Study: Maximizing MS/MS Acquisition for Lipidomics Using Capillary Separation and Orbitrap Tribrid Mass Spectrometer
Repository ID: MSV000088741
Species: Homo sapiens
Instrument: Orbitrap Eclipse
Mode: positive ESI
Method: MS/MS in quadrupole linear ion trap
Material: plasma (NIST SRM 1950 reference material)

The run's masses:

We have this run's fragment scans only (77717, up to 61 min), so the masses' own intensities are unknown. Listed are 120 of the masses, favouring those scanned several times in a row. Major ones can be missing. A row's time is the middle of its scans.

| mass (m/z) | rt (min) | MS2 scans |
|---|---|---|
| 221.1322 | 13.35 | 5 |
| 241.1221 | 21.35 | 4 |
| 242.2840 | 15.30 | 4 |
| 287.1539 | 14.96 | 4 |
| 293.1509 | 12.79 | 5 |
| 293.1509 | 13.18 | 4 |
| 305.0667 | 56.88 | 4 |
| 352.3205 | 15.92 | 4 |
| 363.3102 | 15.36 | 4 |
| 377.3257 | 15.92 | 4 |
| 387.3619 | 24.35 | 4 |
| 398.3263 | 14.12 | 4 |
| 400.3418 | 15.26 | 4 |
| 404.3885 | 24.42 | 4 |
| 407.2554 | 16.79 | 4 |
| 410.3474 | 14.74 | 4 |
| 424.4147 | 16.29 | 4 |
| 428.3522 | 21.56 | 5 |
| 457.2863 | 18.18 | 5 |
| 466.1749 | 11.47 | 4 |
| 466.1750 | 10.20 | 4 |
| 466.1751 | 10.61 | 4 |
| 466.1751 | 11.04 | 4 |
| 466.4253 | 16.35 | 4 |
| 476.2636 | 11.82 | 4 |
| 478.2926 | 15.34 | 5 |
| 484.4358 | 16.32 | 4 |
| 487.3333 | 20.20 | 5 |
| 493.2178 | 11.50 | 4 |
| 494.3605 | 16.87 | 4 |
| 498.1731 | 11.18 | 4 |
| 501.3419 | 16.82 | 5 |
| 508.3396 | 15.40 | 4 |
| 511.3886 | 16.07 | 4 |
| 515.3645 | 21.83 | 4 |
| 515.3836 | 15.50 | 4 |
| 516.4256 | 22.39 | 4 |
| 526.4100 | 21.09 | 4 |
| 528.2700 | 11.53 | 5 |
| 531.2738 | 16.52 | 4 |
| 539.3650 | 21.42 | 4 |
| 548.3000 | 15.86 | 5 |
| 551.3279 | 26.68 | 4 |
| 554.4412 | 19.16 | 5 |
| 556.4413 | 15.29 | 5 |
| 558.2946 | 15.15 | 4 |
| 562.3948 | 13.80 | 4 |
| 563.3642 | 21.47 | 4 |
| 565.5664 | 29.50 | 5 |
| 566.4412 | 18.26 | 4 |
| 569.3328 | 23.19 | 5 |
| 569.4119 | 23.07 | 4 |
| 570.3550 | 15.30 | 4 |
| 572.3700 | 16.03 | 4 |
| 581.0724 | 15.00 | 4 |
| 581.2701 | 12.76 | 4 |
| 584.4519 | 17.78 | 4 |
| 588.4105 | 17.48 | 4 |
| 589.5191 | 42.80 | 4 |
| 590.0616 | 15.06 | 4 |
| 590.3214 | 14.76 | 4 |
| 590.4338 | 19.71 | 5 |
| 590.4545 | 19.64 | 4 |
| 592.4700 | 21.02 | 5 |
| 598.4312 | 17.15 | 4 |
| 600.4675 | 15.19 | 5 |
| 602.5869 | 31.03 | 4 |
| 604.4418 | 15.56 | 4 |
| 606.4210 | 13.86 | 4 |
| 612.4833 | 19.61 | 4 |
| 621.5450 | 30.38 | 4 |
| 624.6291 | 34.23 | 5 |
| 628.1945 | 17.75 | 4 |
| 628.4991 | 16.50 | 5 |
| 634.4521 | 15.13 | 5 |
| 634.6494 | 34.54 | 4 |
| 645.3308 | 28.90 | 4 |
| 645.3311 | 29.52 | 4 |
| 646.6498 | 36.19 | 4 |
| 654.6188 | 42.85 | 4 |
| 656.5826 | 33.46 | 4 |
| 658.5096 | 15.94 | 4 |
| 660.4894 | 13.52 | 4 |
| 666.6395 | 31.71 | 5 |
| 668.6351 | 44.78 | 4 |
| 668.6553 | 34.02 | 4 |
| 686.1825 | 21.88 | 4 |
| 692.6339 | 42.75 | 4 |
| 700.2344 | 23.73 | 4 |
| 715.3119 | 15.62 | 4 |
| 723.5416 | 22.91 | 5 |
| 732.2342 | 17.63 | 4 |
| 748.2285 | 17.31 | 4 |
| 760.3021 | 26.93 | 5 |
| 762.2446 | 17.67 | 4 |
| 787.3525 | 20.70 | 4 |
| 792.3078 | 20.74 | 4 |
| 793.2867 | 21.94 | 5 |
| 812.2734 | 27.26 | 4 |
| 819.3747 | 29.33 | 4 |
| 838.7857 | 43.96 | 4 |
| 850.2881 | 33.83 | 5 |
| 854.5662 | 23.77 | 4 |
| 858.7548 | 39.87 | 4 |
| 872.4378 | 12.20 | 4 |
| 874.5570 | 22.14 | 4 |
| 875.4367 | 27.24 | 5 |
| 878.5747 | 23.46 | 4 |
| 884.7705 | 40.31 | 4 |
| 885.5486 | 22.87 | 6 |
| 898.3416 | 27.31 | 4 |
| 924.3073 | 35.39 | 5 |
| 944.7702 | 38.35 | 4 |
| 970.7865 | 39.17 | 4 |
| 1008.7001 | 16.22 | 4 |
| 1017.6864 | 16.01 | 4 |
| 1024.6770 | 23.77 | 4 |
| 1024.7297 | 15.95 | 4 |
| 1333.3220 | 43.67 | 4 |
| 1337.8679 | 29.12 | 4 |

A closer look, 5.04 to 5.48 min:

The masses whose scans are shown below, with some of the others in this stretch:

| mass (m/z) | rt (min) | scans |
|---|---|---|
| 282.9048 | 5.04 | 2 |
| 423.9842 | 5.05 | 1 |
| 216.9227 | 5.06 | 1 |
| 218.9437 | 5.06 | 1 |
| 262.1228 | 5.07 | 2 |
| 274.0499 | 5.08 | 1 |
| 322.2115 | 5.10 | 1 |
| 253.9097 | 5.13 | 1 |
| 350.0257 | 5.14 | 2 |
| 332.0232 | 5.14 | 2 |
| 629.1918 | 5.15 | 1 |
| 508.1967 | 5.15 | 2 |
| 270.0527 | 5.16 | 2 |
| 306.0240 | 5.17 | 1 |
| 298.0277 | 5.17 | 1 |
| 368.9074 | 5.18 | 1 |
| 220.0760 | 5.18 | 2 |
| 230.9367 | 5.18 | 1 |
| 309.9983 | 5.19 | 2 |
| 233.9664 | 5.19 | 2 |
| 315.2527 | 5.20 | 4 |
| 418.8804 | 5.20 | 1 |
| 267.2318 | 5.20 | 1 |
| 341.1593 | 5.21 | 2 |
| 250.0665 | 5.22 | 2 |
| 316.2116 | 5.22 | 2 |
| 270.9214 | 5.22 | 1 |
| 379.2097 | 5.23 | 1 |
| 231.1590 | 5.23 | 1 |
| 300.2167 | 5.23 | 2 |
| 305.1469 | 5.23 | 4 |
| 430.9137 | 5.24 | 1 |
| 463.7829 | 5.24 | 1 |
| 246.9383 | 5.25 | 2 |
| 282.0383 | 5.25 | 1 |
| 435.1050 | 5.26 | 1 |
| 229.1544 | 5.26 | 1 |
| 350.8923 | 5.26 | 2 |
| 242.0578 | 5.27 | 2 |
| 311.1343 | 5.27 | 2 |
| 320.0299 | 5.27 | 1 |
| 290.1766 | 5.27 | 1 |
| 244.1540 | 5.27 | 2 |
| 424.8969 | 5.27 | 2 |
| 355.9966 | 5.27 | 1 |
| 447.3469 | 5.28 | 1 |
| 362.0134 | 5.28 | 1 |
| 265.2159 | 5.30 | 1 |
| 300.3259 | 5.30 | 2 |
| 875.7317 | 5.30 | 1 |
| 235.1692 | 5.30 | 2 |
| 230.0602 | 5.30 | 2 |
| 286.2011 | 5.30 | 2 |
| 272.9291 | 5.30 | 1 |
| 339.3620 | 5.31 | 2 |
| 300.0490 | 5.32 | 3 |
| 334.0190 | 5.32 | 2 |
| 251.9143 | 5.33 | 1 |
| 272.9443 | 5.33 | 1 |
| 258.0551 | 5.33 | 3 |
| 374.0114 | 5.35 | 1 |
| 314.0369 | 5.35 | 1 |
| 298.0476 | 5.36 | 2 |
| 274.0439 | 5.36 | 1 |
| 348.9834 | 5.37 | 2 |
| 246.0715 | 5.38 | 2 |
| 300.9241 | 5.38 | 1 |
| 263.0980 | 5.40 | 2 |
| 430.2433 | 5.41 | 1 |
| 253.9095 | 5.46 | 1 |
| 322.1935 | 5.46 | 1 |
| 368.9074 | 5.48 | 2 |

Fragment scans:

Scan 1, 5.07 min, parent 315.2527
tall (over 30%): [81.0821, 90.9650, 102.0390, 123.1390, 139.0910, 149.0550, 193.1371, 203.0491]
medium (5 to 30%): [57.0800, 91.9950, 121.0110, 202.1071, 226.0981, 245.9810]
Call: Best ion formula, uncertain: C18H35O4+. A better scan would help confirm this. Much of the strong signal is not assigned to this ion.

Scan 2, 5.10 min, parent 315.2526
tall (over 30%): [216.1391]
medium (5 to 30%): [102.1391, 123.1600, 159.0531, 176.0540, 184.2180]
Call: Best ion formula, uncertain: C18H35O4+. A better scan would help confirm this. Much of the strong signal is not assigned to this ion.

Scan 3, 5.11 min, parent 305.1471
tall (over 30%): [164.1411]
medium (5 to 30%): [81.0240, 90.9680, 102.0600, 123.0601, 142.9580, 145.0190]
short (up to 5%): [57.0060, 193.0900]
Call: Ion formula C14H22N2NaO4+; adduct and structure open. A better scan would help confirm this.
Assigned peaks: 164.1411 = C9H19NNa+

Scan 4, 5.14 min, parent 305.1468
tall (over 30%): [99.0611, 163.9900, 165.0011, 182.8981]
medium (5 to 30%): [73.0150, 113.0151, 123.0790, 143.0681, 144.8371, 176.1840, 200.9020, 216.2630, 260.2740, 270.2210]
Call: Ion formula C14H22N2NaO4+; adduct and structure open. A better scan would help confirm this. Much of the strong signal is not assigned to this ion.

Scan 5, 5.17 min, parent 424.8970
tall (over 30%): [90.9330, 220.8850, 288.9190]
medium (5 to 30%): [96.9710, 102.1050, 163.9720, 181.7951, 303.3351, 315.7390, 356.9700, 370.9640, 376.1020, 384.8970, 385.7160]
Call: Likely inorganic or metal-containing ion.

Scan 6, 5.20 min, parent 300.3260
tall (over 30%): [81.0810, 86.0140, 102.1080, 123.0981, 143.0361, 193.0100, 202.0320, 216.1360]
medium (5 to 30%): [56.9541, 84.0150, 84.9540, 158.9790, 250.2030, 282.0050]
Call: Best ion formula, uncertain: C19H42NO+. Much of the strong signal is not assigned to this ion.

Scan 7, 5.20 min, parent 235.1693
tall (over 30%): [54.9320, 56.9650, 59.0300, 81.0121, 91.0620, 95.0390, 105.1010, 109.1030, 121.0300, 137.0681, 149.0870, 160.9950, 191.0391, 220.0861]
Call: Best ion formula, uncertain: C15H23O2+. Much of the strong signal is not assigned to this ion.

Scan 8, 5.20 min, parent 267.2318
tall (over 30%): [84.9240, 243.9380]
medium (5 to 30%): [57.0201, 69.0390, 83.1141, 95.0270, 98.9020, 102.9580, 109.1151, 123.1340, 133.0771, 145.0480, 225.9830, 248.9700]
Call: Best ion formula, uncertain: C17H31O2+. Much of the strong signal is not assigned to this ion.

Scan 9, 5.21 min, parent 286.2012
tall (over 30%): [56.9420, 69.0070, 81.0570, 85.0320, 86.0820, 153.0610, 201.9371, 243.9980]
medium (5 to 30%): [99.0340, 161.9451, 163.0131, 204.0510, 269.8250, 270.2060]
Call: Best ion formula, uncertain: C15H28NO4+. Much of the strong signal is not assigned to this ion.

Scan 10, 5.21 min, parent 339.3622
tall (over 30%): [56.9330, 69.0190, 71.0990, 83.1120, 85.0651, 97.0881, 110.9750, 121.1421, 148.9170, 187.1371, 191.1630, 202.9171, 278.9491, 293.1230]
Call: Not annotated.

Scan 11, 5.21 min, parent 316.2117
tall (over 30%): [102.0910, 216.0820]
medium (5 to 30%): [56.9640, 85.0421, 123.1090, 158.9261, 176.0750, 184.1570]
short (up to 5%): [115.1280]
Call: Best ion formula, uncertain: C16H30NO5+. A better scan would help confirm this. Much of the strong signal is not assigned to this ion.

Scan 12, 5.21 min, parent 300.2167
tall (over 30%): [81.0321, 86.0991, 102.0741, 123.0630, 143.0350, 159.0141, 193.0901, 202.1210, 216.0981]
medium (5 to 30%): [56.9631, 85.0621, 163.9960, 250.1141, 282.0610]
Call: Best ion formula, uncertain: C16H30NO4+. A better scan would help confirm this. Much of the strong signal is not assigned to this ion.

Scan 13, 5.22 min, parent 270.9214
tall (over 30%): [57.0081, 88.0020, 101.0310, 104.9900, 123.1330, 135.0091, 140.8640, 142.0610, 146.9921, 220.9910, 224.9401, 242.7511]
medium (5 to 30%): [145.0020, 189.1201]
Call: No annotation.

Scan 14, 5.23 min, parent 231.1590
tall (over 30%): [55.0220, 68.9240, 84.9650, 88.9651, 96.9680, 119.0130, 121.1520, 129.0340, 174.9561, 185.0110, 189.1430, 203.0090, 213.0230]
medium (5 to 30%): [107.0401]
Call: Best ion formula, uncertain: C12H23O4+. Much of the strong signal is not assigned to this ion.

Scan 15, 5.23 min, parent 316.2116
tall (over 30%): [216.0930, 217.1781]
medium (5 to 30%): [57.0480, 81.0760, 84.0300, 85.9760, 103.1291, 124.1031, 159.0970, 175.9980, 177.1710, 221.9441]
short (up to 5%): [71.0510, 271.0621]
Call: Best ion formula, uncertain: C16H30NO5+. Much of the strong signal is not assigned to this ion.

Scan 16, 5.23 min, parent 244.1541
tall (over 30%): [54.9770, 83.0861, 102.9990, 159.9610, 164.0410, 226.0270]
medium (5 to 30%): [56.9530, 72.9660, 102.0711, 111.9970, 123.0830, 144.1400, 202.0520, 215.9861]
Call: Best ion formula, uncertain: C12H22NO4+. Much of the strong signal is not assigned to this ion.

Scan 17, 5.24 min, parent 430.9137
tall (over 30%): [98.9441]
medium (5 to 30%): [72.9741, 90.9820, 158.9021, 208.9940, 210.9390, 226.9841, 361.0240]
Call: Likely salt cluster ion.

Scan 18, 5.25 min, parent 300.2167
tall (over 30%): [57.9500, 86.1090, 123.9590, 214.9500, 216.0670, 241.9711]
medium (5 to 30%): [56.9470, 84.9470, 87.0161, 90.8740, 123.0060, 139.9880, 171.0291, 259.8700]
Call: Best ion formula, uncertain: C16H30NO4+. A better scan would help confirm this. Much of the strong signal is not assigned to this ion.

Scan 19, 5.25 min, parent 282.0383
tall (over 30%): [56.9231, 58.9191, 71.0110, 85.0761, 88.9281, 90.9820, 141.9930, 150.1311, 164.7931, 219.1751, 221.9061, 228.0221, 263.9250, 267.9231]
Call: Not annotated.

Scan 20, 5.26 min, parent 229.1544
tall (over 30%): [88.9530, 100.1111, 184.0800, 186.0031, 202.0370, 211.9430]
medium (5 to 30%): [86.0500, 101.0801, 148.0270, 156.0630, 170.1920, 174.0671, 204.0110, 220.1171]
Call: Best ion formula, uncertain: C11H21N2O3+. A better scan would help confirm this. Much of the strong signal is not assigned to this ion.

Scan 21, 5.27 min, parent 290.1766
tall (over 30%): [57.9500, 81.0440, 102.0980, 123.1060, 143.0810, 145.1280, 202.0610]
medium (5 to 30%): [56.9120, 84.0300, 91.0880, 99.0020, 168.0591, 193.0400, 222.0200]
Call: No confident match or formula.

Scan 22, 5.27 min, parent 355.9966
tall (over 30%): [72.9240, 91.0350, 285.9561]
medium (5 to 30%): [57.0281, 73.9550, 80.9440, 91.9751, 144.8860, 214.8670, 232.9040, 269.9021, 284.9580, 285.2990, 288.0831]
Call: Likely inorganic or metal-containing ion.

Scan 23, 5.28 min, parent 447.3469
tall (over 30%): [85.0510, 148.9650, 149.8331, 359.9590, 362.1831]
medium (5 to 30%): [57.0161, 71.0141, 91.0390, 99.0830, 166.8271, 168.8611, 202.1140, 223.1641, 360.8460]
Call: Best ion formula, uncertain: C28H47O4+. Much of the strong signal is not assigned to this ion.

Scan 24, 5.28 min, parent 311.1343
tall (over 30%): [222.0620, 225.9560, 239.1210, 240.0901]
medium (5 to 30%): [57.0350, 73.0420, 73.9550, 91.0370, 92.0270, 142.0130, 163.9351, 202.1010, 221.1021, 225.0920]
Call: Likely siloxane background ion. A better scan would help confirm this.

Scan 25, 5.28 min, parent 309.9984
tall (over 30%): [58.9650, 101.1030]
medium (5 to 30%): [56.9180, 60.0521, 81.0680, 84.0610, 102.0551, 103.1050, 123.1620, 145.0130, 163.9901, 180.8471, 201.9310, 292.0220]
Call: Unassigned.

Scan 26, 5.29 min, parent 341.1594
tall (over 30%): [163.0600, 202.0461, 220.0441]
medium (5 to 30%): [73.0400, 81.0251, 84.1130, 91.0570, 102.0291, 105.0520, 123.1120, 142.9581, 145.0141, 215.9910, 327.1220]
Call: No annotation.

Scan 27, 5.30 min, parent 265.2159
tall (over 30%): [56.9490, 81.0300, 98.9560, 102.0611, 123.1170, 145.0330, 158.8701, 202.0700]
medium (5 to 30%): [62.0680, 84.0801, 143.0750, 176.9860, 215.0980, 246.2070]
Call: No annotation.

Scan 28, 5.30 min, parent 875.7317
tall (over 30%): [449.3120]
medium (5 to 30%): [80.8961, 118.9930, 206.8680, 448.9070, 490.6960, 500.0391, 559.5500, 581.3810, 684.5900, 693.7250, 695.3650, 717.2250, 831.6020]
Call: Best ion formula, uncertain: C52H100NaO8+. This ion alone may not settle the call.

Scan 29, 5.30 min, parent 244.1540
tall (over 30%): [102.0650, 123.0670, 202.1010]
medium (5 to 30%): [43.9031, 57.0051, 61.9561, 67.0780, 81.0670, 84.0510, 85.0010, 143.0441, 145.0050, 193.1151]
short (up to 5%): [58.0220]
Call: Best ion formula, uncertain: C12H22NO4+. A better scan would help confirm this. Much of the strong signal is not assigned to this ion.

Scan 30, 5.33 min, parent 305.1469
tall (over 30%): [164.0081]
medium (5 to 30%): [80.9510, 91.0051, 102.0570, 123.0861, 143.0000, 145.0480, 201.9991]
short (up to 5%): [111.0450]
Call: Ion formula C14H22N2NaO4+; adduct and structure open. A better scan would help confirm this.
Assigned peaks: 164.0081 = C6H5NaO4+•

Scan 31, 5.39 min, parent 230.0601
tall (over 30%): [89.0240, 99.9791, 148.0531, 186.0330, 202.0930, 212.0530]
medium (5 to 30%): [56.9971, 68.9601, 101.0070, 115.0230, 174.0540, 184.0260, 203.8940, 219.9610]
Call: Unknown.

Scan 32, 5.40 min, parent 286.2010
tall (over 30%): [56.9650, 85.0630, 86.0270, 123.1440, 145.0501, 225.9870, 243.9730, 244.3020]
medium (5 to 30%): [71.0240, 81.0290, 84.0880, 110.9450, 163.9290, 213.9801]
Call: Best ion formula, uncertain: C15H28NO4+. A better scan would help confirm this. Much of the strong signal is not assigned to this ion.

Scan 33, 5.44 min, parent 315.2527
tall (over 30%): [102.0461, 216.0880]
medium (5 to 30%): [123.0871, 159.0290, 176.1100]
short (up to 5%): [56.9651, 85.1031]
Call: Best ion formula, uncertain: C18H35O4+. A better scan would help confirm this. Much of the strong signal is not assigned to this ion.

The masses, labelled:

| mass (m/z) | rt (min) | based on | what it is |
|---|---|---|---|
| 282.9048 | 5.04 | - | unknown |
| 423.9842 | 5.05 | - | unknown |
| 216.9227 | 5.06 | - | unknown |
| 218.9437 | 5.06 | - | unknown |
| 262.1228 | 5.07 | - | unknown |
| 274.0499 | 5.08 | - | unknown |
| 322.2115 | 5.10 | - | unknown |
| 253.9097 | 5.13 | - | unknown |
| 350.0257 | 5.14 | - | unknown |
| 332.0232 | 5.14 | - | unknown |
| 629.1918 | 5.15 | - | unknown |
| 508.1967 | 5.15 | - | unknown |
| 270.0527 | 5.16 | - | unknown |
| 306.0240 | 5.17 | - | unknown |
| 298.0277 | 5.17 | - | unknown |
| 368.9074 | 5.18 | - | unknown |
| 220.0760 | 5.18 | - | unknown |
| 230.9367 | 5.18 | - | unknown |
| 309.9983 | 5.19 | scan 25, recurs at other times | unknown (perhaps background, or a peak's tail) |
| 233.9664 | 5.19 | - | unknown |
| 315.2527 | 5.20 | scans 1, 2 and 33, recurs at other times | tentatively C18H35O4+ (the spectrum may be mixed) (perhaps background, or a peak's tail) |
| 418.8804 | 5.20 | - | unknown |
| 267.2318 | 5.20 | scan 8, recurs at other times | tentatively C17H31O2+ (the spectrum may be mixed) (perhaps background, or a peak's tail) |
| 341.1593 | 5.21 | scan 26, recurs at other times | unknown (perhaps background, or a peak's tail) |
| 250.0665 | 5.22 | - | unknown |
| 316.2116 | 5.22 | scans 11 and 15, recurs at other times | tentatively C16H30NO5+ (the spectrum may be mixed) (perhaps background, or a peak's tail) |
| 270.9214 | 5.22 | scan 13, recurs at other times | unknown (perhaps background, or a peak's tail) |
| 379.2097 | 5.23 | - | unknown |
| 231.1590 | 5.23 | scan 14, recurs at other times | tentatively C12H23O4+ (the spectrum may be mixed) (perhaps background, or a peak's tail) |
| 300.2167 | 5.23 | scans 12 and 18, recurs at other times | tentatively C16H30NO4+ (the spectrum may be mixed) (perhaps background, or a peak's tail) |
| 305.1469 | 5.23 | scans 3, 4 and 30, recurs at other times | probably C14H22N2NaO4+ (perhaps background, or a peak's tail) |
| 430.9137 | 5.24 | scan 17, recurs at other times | probably a salt cluster ion (perhaps background, or a peak's tail) |
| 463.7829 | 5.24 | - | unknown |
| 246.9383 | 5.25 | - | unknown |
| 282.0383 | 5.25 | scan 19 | unknown |
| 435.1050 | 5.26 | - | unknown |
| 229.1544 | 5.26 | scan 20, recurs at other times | tentatively C11H21N2O3+ (the spectrum may be mixed) (perhaps background, or a peak's tail) |
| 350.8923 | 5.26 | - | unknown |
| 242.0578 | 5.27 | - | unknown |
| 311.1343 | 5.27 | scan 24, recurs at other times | probably a siloxane background ion (perhaps background, or a peak's tail) |
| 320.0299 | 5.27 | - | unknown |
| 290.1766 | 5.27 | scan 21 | unknown |
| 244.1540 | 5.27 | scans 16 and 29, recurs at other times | tentatively C12H22NO4+ (the spectrum may be mixed) (perhaps background, or a peak's tail) |
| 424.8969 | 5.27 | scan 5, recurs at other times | probably an inorganic or metal-containing ion (perhaps background, or a peak's tail) |
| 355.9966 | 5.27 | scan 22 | probably an inorganic or metal-containing ion |
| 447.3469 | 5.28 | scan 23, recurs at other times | tentatively C28H47O4+ (the spectrum may be mixed) (perhaps background, or a peak's tail) |
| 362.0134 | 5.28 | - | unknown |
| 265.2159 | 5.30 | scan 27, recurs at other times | unknown (perhaps background, or a peak's tail) |
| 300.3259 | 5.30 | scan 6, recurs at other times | tentatively C19H42NO+ (the spectrum may be mixed) (perhaps background, or a peak's tail) |
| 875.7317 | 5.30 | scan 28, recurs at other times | tentatively C52H100NaO8+ (perhaps background, or a peak's tail) |
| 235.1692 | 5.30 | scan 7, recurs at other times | tentatively C15H23O2+ (the spectrum may be mixed) (perhaps background, or a peak's tail) |
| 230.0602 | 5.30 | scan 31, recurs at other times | unknown (perhaps background, or a peak's tail) |
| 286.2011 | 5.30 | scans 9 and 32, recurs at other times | tentatively C15H28NO4+ (the spectrum may be mixed) (perhaps background, or a peak's tail) |
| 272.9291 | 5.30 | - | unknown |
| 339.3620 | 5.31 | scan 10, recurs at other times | unknown (perhaps background, or a peak's tail) |
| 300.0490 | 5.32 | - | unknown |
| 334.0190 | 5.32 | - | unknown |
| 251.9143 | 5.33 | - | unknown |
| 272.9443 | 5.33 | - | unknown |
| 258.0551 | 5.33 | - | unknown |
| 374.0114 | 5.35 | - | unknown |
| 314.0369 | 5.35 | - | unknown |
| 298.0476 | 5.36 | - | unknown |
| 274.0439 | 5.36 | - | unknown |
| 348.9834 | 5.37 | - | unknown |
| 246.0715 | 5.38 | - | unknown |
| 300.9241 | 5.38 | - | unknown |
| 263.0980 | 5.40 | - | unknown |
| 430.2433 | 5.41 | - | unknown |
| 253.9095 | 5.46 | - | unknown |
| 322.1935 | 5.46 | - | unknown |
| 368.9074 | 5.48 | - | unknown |